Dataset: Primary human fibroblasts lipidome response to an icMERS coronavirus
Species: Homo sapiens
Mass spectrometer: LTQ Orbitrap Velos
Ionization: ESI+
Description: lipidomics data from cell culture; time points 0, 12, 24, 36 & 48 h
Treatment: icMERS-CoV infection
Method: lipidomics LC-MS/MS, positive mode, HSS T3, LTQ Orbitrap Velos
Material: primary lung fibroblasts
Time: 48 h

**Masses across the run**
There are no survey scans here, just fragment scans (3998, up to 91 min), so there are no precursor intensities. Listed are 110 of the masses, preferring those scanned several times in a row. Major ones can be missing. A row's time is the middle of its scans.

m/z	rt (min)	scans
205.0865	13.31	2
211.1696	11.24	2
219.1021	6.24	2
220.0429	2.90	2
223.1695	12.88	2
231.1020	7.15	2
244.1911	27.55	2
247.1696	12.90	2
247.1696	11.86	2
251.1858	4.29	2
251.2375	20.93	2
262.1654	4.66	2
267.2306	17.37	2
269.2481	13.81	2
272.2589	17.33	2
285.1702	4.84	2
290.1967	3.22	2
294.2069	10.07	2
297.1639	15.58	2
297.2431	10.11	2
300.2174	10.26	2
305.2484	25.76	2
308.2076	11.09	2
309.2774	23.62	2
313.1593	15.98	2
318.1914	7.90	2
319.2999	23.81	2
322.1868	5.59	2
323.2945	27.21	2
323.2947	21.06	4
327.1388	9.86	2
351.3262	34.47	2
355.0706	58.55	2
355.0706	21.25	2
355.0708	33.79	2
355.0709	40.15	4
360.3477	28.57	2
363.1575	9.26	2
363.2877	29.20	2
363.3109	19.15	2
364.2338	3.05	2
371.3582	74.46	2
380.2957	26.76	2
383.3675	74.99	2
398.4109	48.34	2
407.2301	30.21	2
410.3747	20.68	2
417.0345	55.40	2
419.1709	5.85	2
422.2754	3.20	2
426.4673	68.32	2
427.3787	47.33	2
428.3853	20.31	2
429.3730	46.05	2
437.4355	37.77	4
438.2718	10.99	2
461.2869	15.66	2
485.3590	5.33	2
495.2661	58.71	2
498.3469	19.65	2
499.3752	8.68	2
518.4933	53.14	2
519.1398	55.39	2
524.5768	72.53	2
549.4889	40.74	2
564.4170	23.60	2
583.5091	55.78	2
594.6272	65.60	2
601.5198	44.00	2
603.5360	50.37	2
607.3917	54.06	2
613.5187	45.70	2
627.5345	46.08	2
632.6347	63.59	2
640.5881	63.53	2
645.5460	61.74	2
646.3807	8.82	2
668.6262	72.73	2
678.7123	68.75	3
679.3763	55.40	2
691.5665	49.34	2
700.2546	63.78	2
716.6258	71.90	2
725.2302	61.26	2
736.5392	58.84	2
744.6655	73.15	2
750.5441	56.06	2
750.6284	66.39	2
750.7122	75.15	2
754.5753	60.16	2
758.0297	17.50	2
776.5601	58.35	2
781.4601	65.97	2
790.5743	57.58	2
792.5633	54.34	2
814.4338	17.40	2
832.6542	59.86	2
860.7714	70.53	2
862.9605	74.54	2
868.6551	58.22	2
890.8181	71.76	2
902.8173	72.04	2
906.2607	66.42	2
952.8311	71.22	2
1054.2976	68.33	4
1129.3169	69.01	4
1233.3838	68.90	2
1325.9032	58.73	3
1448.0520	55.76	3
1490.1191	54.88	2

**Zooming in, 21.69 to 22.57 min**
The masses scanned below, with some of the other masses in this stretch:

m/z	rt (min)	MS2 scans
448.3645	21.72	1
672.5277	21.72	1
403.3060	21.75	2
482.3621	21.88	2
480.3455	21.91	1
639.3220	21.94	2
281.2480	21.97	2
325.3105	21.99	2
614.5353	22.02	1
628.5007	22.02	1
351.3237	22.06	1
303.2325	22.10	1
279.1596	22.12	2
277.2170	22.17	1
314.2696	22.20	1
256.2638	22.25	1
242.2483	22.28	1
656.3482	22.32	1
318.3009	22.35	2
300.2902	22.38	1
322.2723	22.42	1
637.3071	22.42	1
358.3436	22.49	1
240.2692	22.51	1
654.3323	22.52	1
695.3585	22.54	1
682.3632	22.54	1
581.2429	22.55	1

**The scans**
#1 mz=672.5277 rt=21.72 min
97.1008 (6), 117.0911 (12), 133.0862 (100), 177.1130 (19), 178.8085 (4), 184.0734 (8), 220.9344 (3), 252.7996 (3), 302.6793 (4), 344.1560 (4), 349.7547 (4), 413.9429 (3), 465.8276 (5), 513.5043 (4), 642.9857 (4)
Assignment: Tentatively CCCCCCCCCCCCCCOCCOCCOCCOCCOCCOCCOCCOCCOCCOCCO or a related isomer (C34H70O11, [M+NH4]+). Likely class: Organooxygen compounds.
Fragment ions: 97.1008: C7H13+; 117.0911: C6H13O2+; 133.0862: C6H13O3+; 177.1130: C8H17O4+
Candidates for C34H70O11 [M+NH4]+, with the chance of each: CCCCCCCCCCCCCCOCCOCCOCCOCCOCCOCCOCCOCCOCCOCCO, p=0.38; something else, p=0.62

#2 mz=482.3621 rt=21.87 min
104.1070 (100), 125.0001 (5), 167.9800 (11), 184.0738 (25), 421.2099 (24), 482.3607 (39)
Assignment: Likely the lipid LPC O-16:0 (C24H52NO6P, [M+H]+).
Fragment ions: 104.1070: C5H14NO+; 125.0001: C2H6O4P+; 184.0738: C5H15NO4P+; 482.3607: C24H53NO6P+ (precursor)

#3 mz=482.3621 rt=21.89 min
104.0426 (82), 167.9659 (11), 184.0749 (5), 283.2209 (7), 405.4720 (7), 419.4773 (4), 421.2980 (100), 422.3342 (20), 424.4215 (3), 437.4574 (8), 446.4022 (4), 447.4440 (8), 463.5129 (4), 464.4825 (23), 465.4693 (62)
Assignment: Composition C24H53NO6P+; not identified further. This scan alone may not settle the call. Some main peaks are unassigned, so the spectrum may be mixed.

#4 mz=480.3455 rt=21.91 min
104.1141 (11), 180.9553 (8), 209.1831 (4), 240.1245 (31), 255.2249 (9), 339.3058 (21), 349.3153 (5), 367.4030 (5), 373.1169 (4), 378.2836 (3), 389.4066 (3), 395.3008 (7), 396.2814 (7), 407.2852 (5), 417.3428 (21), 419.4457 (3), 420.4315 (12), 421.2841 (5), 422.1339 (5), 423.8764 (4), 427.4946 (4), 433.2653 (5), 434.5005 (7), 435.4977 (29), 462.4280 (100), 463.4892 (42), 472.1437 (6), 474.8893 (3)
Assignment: Composition C24H51NO6P+; not identified further. This scan alone may not settle the call. Some main peaks are unassigned, so the spectrum may be mixed.

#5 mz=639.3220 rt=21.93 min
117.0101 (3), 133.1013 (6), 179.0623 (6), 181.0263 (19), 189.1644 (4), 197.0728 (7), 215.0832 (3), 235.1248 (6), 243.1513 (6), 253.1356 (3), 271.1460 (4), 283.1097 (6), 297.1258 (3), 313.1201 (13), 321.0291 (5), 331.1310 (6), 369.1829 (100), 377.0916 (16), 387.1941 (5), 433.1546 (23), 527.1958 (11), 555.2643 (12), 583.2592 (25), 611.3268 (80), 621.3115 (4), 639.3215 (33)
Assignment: Mass differences fit CO to 611.3268, C4H8 to 583.2592. Tentative formulas, best first: C33H53O8P2+, score 0.62. The first would be C33H52O8P2 as [M+H]+. Assuming C33H53O8P2+: assigned product ions: 621.3115 C33H51O7P2+, 611.3268 C32H53O7P2+, 583.2592 C29H45O8P2+, 555.2643 C28H45O7P2+, 527.1958 C25H37O8P2+, 433.1546 C19H31O7P2+, 377.0916 C15H23O7P2+, 369.1829 C19H30O5P+, 321.0291 C11H15O7P2+, 313.1201 C15H22O5P+, 283.1097 C14H20O4P+, 181.0263 C5H10O5P+, 133.1013 C10H13+. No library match.

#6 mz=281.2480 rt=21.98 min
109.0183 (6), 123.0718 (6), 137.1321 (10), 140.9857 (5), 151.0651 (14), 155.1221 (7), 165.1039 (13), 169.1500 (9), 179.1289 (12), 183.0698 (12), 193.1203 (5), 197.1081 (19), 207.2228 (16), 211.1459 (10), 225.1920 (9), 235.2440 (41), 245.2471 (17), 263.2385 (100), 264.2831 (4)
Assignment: Likely formula C18H32O2 ([M+H]+, ion C18H33O2+).

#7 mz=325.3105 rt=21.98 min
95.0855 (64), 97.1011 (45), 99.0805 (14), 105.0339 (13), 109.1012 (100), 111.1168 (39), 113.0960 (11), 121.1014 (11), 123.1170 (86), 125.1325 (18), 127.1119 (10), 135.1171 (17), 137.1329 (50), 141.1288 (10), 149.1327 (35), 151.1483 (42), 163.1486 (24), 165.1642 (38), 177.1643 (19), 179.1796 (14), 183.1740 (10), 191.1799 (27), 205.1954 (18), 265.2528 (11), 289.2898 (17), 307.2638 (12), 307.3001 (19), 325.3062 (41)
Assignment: Likely formula C21H40O2 ([M+H]+, ion C21H41O2+).
Fragment ions: 95.0855: C7H11+; 97.1011: C7H13+; 99.0805: C6H11O+; 109.1012: C8H13+; 111.1168: C8H15+; 113.0960: C7H13O+; 121.1014: C9H13+; 123.1170: C9H15+; 125.1325: C9H17+; 127.1119: C8H15O+; 135.1171: C10H15+; 137.1329: C10H17+; 149.1327: C11H17+; 151.1483: C11H19+; 163.1486: C12H19+; 165.1642: C12H21+; 177.1643: C13H21+; 179.1796: C13H23+; 183.1740: C12H23O+; 265.2528: C18H33O+ (C3H8O lost); 289.2898: C21H37+ (2 H2O lost); 307.3001: C21H39O+ (H2O lost)

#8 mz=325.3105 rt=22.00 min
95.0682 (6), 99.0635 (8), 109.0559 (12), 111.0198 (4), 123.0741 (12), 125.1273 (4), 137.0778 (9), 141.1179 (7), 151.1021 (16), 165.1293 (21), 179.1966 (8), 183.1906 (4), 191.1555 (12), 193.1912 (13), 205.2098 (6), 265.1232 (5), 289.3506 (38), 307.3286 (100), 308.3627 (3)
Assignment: Composition C21H41O2+; not identified further. This scan alone may not settle the call. Some main peaks are unassigned, so the spectrum may be mixed.

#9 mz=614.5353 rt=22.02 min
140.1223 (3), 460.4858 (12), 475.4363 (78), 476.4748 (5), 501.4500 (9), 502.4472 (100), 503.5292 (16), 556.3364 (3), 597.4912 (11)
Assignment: Tentative composition C36H72NO6+.
Fragment ions: 475.4363: C28H59O5+; 501.4500: C30H61O5+; 502.4472: C29H60NO5+

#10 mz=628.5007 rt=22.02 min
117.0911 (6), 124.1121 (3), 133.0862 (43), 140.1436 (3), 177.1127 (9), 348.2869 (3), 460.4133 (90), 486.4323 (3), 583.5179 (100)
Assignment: Tentative composition C32H70NO10+.
Fragment ions: 117.0911: C6H13O2+; 133.0862: C6H13O3+; 177.1127: C8H17O4+
Candidates for C32H66O10 [M+NH4]+, with the chance of each: CCCCCCCCCCCCCCOCCOCCOCCOCCOCCOCCOCCOCCOCCO, p=0.48; something else, p=0.52

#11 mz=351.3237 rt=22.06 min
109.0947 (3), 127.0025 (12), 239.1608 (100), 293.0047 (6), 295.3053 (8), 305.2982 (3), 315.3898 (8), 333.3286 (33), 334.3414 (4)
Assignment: Tentative composition C19H39N6+. This scan alone may not settle the call. Some main peaks are unassigned, so the spectrum may be mixed.

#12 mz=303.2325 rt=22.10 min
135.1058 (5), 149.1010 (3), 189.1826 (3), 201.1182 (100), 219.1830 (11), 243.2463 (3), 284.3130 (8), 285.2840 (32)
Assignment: Tentative composition C20H31O2+. Another ion of the same compound would help confirm this. Some main peaks are unassigned, so the spectrum may be mixed.

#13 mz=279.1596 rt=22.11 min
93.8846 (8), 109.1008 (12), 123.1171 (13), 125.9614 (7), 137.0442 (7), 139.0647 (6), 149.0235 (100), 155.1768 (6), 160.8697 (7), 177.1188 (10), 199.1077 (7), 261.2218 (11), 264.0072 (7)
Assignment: Likely formula C16H22O4 ([M+H]+, ion C16H23O4+). This scan alone may not settle the call.
Fragment ions: 109.1008: C8H13+; 123.1171: C9H15+; 149.0235: C8H5O3+

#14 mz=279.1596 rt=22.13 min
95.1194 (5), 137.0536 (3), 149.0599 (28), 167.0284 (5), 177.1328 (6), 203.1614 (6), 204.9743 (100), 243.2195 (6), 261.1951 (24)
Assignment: Tentative composition C16H23O4+. Some main peaks are unassigned, so the spectrum may be mixed.

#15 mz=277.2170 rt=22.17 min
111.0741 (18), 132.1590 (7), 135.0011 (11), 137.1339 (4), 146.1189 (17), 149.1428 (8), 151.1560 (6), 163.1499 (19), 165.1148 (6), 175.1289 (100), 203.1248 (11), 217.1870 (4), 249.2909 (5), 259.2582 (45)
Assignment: Composition C18H29O2+; not identified further. This scan alone may not settle the call. Some main peaks are unassigned, so the spectrum may be mixed.

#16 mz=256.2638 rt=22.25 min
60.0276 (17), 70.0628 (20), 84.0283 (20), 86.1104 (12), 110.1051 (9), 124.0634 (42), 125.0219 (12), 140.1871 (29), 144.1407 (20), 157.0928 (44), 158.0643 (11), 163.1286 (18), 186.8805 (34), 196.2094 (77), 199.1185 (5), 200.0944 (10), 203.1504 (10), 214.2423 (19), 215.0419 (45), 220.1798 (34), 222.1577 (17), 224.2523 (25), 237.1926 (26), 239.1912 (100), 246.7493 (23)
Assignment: Tentative composition C16H34NO+. Some main peaks are unassigned, so the spectrum may be mixed.

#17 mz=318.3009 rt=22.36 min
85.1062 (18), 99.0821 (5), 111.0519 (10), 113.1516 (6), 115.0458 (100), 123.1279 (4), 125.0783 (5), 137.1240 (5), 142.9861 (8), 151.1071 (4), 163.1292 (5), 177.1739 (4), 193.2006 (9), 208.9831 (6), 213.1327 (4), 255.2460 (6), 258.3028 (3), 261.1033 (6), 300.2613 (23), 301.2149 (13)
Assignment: Tentative composition C18H40NO3+. Some main peaks are unassigned, so the spectrum may be mixed.

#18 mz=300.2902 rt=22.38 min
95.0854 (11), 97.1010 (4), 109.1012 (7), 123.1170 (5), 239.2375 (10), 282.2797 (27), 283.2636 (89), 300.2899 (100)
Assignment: Likely Palmitoylethanolamide, CCCCCCCCCCCCCCCC(=O)NCCO or a close isomer (C18H37NO2, [M+H]+). Likely class: Organonitrogen compounds.
Fragment ions: 95.0854: C7H11+; 109.1012: C8H13+; 123.1170: C9H15+; 239.2375: C16H31O+ (C2H7NO lost); 282.2797: C18H36NO+ (H2O lost); 283.2636: C18H35O2+ (NH3 lost); 300.2899: C18H38NO2+ (precursor)

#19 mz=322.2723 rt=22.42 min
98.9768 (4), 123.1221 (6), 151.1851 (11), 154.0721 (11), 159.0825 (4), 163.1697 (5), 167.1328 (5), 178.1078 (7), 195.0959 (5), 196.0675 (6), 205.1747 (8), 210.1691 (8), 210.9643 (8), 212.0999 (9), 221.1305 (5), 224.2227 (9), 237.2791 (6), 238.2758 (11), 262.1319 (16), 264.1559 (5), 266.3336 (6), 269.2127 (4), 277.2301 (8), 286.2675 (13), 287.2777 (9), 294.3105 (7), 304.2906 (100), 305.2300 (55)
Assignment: Appears at about the same time as scan 18, and the two masses fit one molecule, C18H37NO2, as [M+H]+ there and [M+Na]+ here. So this ion is probably C18H37NNaO2+.

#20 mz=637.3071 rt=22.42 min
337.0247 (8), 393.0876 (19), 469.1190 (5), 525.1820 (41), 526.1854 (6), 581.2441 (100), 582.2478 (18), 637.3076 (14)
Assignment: Tentative composition C33H51O8P2+.
Fragment ions: 337.0247: C11H15O8P2+; 393.0876: C15H23O8P2+; 469.1190: C21H27O8P2+; 525.1820: C25H35O8P2+; 581.2441: C29H43O8P2+ (C4H8 lost); 637.3076: C33H51O8P2+ (precursor)
Candidates for C33H50O8P2 [M+H]+, with the chance of each: CC(C)(C)c1ccc(OP2(=O)OCC3(CO2)COP(=O)(Oc2ccc(C(C)(C)C)cc2C(C)(C)C)OC3)c(C(C)(C)C)c1, p=0.41; something else, p=0.59

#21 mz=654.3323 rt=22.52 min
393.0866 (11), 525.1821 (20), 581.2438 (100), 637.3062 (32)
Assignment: Tentative composition C33H54NO8P2+.
Fragment ions: 393.0866: C15H23O8P2+; 525.1821: C25H35O8P2+; 581.2438: C29H43O8P2+ (C4H11N lost); 637.3062: C33H51O8P2+ (NH3 lost)
Candidates for C33H50O8P2 [M+NH4]+, with the chance of each: CC(C)(C)c1ccc(OP2(=O)OCC3(CO2)COP(=O)(Oc2ccc(C(C)(C)C)cc2C(C)(C)C)OC3)c(C(C)(C)C)c1, p=0.25; something else, p=0.75

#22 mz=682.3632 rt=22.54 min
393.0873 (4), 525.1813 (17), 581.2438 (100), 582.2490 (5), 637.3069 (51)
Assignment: Mass differences fit C2H7N to 637.3069. Tentative formulas, best first: C35H56NO10S+, score 0.49. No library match.

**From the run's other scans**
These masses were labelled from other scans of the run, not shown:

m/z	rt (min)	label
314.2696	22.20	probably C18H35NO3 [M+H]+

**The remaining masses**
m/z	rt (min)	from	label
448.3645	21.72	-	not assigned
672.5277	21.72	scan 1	tentatively CCCCCCCCCCCCCCOCCOCCOCCOCCOCCOCCOCCOCCOCCOCCO or an isomer, C34H70O11 [M+NH4]+, usually a lab contaminant
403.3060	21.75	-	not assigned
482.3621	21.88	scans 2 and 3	likely LPC O-16:0, C24H52NO6P [M+H]+
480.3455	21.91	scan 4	probably C24H51NO6P+ (the spectrum may be mixed)
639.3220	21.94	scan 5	not assigned
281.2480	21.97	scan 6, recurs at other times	probably C18H32O2 [M+H]+ (perhaps background, or a peak's tail)
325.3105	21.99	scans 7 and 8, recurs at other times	probably C21H40O2 [M+H]+ (perhaps background, or a peak's tail)
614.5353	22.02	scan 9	tentatively C36H72NO6+
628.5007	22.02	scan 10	tentatively C32H70NO10+
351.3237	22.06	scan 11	tentatively C19H39N6+ (the spectrum may be mixed)
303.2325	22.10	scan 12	tentatively C20H31O2+ (the spectrum may be mixed)
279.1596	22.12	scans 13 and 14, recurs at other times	probably C16H22O4 [M+H]+ (perhaps background, or a peak's tail)
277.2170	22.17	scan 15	probably C18H29O2+ (the spectrum may be mixed)
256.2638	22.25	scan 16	tentatively C16H34NO+ (the spectrum may be mixed)
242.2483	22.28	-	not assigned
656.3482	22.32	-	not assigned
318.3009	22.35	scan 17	tentatively C18H40NO3+ (the spectrum may be mixed)
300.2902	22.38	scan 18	likely Palmitoylethanolamide or an isomer, C18H37NO2 [M+H]+
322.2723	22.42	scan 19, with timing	probably [M+Na]+ of the molecule that gives 300.2902 (likely Palmitoylethanolamide or an isomer)
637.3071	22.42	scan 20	tentatively C33H51O8P2+
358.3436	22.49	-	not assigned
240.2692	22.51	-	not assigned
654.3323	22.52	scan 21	tentatively C33H54NO8P2+
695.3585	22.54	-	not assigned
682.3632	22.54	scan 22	not assigned
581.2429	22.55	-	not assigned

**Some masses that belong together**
- At 22.38 min, 2 masses probably come from one molecule, likely Palmitoylethanolamide or an isomer (C18H37NO2): 300.2902 [M+H]+ and 322.2723 [M+Na]+.